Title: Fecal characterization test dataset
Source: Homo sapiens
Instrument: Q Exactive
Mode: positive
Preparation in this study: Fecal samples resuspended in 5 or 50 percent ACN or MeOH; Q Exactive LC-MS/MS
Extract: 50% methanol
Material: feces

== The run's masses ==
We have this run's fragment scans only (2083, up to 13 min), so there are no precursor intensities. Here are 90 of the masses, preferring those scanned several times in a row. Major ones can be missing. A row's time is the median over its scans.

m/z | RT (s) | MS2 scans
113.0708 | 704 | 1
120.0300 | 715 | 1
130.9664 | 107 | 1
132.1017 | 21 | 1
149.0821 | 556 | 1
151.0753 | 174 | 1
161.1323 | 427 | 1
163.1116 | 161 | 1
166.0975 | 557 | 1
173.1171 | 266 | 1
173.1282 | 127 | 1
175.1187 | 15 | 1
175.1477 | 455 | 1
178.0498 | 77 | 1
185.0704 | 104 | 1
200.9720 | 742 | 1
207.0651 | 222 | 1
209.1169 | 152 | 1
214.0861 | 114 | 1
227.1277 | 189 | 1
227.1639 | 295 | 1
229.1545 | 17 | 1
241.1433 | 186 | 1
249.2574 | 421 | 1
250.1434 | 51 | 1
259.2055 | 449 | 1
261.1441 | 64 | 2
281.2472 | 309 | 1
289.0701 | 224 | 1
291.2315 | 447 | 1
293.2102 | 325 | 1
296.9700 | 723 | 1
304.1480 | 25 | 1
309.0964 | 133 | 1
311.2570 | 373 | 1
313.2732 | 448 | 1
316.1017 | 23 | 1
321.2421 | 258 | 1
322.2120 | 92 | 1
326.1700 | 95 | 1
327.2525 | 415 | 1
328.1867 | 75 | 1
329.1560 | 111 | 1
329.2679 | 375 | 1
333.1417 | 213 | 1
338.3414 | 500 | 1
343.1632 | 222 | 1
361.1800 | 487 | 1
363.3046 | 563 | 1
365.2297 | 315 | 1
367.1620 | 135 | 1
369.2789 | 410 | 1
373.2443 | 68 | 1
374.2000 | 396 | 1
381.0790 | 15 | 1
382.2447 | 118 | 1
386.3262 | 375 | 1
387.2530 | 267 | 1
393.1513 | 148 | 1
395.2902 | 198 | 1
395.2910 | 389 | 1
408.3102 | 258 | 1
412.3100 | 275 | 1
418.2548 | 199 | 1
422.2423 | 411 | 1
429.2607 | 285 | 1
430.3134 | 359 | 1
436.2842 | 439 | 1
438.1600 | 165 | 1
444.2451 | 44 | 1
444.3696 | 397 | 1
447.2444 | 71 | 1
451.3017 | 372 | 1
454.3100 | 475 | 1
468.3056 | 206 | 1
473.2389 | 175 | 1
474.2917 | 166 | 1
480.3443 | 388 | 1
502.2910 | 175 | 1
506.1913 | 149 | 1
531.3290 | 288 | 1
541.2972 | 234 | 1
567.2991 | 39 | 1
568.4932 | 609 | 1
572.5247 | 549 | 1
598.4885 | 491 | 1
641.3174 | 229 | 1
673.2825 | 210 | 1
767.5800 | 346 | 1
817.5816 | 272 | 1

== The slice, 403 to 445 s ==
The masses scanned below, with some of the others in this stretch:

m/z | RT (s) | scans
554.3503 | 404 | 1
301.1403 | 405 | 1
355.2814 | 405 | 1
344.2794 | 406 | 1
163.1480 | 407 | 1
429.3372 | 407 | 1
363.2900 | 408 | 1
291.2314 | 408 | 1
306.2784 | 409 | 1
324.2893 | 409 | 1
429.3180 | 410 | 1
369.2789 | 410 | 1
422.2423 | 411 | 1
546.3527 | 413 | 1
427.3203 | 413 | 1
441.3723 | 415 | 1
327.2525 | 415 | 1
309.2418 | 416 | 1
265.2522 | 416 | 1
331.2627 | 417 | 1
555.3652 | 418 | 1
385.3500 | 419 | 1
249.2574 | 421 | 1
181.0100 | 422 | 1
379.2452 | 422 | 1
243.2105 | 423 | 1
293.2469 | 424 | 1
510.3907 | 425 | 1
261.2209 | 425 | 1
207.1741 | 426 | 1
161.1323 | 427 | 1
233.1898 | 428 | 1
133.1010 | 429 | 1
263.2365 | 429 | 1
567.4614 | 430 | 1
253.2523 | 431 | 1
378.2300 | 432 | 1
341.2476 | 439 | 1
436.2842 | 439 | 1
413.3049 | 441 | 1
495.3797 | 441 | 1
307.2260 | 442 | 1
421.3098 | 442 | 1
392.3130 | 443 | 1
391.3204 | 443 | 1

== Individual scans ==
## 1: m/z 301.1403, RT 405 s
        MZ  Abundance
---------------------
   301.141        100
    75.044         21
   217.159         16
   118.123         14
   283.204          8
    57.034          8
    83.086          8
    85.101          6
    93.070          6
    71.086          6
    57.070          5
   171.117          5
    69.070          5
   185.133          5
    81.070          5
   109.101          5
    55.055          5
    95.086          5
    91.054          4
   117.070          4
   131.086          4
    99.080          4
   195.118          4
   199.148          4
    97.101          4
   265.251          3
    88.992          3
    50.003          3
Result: Best ion formula, uncertain: C16H22NaO4+. A better scan would help confirm this. Estimated probability 0.87.
Ranked candidates for C16H22O4 [M+Na]+: Dibutyl phthalate, CCCCOC(=O)c1ccccc1C(=O)OCCCC 22% | other 78%

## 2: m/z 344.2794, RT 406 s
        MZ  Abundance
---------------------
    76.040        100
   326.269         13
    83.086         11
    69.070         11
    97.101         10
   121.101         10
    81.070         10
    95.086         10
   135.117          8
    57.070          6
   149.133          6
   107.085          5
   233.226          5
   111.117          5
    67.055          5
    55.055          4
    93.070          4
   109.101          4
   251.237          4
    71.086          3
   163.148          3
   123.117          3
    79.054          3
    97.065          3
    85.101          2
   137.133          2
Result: Assigned ions: 326.269 C19H36NO3+, 121.101 C9H13+, 97.101 C7H13+, 83.086 C6H11+, 76.040 C2H6NO2+, 69.070 C5H9+. Ion formula C19H38NO4+; adduct and structure open. Estimated probability 1.00. Class: Carboxylic acids and derivatives.

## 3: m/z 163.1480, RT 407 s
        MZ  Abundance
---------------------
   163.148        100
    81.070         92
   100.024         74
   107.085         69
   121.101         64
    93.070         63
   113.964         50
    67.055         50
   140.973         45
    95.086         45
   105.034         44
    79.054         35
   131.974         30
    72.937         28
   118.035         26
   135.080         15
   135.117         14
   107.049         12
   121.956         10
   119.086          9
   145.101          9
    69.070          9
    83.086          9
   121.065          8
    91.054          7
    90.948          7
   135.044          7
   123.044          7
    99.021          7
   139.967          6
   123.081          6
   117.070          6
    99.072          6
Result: Assigned ions: 121.101 C9H13+, 107.085 C8H11+, 93.070 C7H9+, 81.070 C6H9+. Ion formula C12H19+; adduct and structure open. Estimated probability 0.98.

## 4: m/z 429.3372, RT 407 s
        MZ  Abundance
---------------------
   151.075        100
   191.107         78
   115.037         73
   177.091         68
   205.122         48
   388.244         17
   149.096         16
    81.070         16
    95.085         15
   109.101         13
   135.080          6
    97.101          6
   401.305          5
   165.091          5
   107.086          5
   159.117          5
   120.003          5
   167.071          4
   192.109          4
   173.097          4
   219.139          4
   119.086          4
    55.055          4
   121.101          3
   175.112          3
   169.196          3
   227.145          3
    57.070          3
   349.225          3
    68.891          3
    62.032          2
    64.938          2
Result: Assigned product ions: 191.107 C12H15O2+, 151.075 C9H11O2+. Ion formula C28H45O3+; adduct and structure open. Estimated probability 0.99. Class: Prenol lipids.
Ranked candidates: 13'-Carboxy-gamma-tocopherol, Cc1c(O)cc2c(c1C)OC(C)(CCCC(C)CCCC(C)CCCC(C)C(=O)O)CC2 as [M+H-H2O]+ 14% | CC(C)=CCCC(C)=CCCC(C)=CCCC(C)(O)CCc1cc(O)c(C)c(C)c1O as [M+H]+ 5% | CC(C)=CCCC(C)=CCCC(C)=CCCC(C)(O)CCc1c(C)c(O)cc(C)c1O as [M+H]+ 4% | other 77%

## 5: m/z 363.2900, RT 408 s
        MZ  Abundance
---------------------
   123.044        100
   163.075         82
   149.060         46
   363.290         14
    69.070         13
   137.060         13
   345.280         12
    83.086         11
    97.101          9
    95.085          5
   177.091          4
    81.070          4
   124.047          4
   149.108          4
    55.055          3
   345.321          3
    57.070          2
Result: Assigned product ions: 163.075 C10H11O2+, 149.060 C9H9O2+, 123.044 C7H7O2+, 69.070 C5H9+. Ion formula C23H39O3+; adduct and structure open. Estimated probability 0.99.

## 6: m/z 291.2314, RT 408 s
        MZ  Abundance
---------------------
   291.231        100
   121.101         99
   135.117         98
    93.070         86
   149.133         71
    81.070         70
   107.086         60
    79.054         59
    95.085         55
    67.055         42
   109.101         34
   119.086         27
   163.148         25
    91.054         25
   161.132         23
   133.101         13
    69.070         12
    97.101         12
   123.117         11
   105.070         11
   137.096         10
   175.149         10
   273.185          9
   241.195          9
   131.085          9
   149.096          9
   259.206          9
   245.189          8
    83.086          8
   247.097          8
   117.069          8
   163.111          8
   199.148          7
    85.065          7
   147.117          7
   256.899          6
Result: Assigned product ions: 135.117 C10H15+, 121.101 C9H13+, 93.070 C7H9+. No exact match. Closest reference: FA 18:3;O ([M+H-H2O]+ 277.2162), shifted by +14.0157 (+CH2). Ion formula C19H31O2+. Likely change: one more CH2 (methylated form or homolog). The link is tentative.

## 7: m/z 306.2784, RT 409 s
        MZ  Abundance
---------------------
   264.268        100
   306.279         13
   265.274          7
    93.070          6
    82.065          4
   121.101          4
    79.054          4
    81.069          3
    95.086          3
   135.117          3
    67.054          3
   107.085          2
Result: Peaks explained: 264.268 C18H34N+, 93.070 C7H9+, 82.065 C5H8N+. Best ion formula, uncertain: C20H36NO+. Estimated probability 0.74.

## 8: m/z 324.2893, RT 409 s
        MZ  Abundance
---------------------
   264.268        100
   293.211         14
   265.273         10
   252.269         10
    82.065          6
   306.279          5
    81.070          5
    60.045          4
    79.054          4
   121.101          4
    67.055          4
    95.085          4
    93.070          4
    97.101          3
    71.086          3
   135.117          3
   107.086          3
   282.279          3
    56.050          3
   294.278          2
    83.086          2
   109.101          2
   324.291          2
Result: Assigned ions: 306.279 C20H36NO+, 264.268 C18H34N+, 252.269 C17H34N+, 81.070 C6H9+, 79.054 C6H7+, 60.045 C2H6NO+. [M+H-H2O]+ of Cer 18:1;O2/2:0, C20H39NO3; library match, given at the level the spectrum supports. Compound class: ceramide.

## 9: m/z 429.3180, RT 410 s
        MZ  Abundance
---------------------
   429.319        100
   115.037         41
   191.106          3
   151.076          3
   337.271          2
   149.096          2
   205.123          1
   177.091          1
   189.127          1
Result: Peaks explained: 337.271 C19H38NaO3+, 151.076 C9H11O2+, 149.096 C10H13O+, 115.037 C3H8NaO3+. C22H46NaO6+; most likely C22H46O6 as [M+Na]+. No structure assigned. Estimated probability 0.94.

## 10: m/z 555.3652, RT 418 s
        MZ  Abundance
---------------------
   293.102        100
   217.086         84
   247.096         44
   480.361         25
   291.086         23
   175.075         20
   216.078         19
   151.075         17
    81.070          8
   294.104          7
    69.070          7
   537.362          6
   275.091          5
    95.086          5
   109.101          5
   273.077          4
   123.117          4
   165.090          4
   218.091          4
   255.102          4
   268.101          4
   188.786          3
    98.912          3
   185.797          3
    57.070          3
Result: Formula candidates: C32H52NaO6+ 0.13; C34H51O6+ 0.10. Low-mass fragments fit 81.070 C6H9+, 69.070 C5H9+.

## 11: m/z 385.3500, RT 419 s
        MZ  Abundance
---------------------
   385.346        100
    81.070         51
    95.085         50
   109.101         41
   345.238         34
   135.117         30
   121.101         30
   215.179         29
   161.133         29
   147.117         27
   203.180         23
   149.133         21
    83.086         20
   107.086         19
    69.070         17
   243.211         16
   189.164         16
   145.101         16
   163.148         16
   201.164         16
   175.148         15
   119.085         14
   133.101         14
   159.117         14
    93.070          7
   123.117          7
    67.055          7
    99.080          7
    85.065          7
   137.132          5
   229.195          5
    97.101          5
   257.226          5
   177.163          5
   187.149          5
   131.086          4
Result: Low-mass fragments fit 135.117 C10H15+, 121.101 C9H13+, 109.101 C8H13+, 95.085 C7H11+, 81.070 C6H9+.

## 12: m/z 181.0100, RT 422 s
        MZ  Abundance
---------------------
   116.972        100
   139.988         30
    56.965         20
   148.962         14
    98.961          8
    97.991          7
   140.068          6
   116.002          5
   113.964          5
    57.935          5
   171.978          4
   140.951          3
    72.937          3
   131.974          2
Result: Reads as inorganic or metal-containing ion. Estimated probability 0.80.

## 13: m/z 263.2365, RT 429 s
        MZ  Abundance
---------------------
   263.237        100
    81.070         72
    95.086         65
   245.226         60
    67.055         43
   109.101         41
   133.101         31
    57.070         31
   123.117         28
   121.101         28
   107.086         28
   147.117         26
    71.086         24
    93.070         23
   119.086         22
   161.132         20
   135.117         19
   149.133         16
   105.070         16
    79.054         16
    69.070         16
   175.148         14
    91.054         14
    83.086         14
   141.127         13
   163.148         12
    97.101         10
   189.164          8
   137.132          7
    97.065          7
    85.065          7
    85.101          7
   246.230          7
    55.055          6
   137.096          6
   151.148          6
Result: Fragments: 245.226 C18H29+, 95.086 C7H11+, 81.070 C6H9+, 67.055 C5H7+. Ion formula C18H31O+; adduct and structure open. Estimated probability 1.00. Class: Fatty Acyls.

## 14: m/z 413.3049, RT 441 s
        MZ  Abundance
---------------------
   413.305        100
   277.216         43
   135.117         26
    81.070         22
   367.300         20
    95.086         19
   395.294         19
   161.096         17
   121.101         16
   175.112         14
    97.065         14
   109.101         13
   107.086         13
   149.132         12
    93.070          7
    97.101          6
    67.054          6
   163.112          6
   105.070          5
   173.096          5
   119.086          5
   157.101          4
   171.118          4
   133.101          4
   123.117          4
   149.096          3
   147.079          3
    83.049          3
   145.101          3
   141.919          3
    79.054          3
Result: Assigned product ions: 367.300 C26H39O+, 277.216 C18H29O2+, 135.117 C10H15+, 81.070 C6H9+. Ion formula C27H41O3+; adduct and structure open. Estimated probability 1.00. Class: Steroids and steroid derivatives.

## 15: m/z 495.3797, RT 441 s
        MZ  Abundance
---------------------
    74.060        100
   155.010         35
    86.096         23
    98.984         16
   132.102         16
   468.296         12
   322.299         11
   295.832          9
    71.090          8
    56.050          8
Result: Low-mass fragments fit 132.102 C6H14NO2+, 86.096 C5H12N+, 74.060 C3H8NO+, 56.050 C3H6N+. Possible markers: 86.096 (leucine or isoleucine immonium).

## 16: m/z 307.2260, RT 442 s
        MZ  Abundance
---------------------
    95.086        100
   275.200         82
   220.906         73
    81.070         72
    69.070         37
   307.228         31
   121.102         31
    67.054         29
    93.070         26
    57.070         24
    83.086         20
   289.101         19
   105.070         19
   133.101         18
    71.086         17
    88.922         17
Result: Peaks explained: 275.200 C18H27O2+, 95.086 C7H11+, 81.070 C6H9+. Ion formula C19H31O3+; adduct and structure open. Estimated probability 0.95.

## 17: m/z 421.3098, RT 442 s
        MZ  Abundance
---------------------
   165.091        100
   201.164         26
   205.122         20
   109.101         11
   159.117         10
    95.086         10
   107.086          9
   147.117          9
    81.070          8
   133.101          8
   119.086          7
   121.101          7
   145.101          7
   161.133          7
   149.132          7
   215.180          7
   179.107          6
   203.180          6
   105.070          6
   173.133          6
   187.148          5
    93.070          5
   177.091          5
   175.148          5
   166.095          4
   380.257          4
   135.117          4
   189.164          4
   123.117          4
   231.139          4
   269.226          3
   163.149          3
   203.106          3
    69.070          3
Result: Assigned ions: 205.122 C13H17O2+, 201.164 C15H21+, 165.091 C10H13O2+, 159.117 C12H15+, 109.101 C8H13+, 95.086 C7H11+. Best ion formula, uncertain: C29H41O2+. Estimated probability 0.76.
Ranked candidates: CC(C)=CCCC(C)=CC=CC(C)=CC=CC1(C)CCc2c(C)c(O)c(C)c(C)c2O1 as [M+H]+ 19% | COc1cc(C)c(OC)c(CC=C(C)CC(O)C=C(C)CCC=C(C)C(O)CC=C(C)C)c1 as [M+H-2H2O]+ (in silico) 5% | CC(=CCCC(C)=CCCC1(C)CCc2c(C)c(O)c(C)c(C)c2O1)CCC=C(CO)CO as [M+H-2H2O]+ 3% | other 73%

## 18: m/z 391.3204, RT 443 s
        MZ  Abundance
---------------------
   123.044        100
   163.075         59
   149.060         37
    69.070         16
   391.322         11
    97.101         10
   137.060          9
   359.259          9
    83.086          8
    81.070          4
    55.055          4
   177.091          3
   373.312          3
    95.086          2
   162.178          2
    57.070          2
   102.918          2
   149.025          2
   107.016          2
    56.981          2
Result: Assigned ions: 163.075 C10H11O2+, 149.060 C9H9O2+, 137.060 C8H9O2+, 123.044 C7H7O2+, 97.101 C7H13+, 69.070 C5H9+. Ion formula C25H43O3+; adduct and structure open. Estimated probability 1.00. Class: Fatty Acyls.
Ranked candidates for C25H42O3 [M+H]+: 1-(3,5-dihydroxyphenyl)nonadecan-2-one, CCCCCCCCCCCCCCCCCC(=O)Cc1cc(O)cc(O)c1 10% | OCCCCCCCCCCC=CCCCCCCCc1cc(O)cc(O)c1 (in silico) 3% | other 87%

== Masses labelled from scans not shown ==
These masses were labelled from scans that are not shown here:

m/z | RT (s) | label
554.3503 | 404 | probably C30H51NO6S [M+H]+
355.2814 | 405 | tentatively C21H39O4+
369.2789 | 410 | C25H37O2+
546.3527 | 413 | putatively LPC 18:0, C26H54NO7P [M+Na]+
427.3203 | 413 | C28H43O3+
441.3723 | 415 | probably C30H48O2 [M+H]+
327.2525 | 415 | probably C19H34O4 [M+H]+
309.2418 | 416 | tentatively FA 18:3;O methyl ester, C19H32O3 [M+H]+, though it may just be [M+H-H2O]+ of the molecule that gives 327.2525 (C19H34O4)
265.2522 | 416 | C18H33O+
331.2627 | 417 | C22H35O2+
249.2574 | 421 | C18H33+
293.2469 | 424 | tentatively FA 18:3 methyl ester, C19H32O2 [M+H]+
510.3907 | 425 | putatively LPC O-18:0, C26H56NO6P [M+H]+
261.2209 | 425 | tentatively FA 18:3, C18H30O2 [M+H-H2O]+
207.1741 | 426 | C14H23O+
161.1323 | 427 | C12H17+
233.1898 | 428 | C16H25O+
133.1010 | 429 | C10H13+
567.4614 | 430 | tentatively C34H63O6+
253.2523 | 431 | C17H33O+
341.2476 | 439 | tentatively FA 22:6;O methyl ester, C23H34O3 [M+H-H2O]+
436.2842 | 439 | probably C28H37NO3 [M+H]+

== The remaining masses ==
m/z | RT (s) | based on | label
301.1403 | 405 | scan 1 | tentatively C16H22NaO4+
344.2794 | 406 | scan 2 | C19H38NO4+
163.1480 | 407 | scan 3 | C12H19+
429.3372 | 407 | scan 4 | C28H45O3+
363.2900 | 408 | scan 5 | C23H39O3+
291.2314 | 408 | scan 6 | C19H31O2+
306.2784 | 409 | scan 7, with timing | probably [M+H-2H2O]+ of the molecule that gives 324.2893 (putatively Cer 18:1;O2/2:0)
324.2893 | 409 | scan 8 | putatively Cer 18:1;O2/2:0, C20H39NO3 [M+H-H2O]+
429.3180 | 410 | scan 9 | probably C22H46O6 [M+Na]+
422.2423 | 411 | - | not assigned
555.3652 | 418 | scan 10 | not assigned
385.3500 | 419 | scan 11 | not assigned
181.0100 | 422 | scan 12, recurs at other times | probably an inorganic or metal-containing ion (perhaps background, or a peak's tail)
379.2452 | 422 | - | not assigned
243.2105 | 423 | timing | probably [M+H-2H2O]+ of the molecule that gives 261.2209 (tentatively FA 18:3)
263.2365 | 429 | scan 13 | C18H31O+
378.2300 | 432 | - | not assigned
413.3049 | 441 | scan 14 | C27H41O3+
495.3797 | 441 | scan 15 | not assigned
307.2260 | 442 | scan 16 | C19H31O3+
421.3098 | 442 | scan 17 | tentatively C29H41O2+
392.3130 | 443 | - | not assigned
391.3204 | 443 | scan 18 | C25H43O3+

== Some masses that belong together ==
- At 409 s, 2 masses probably come from one molecule, putatively Cer 18:1;O2/2:0 (C20H39NO3): 324.2893 [M+H-H2O]+ and 306.2784 [M+H-2H2O]+.
- At 425 s, 2 masses probably come from one molecule, tentatively FA 18:3 (C18H30O2): 261.2209 [M+H-H2O]+ and 243.2105 [M+H-2H2O]+.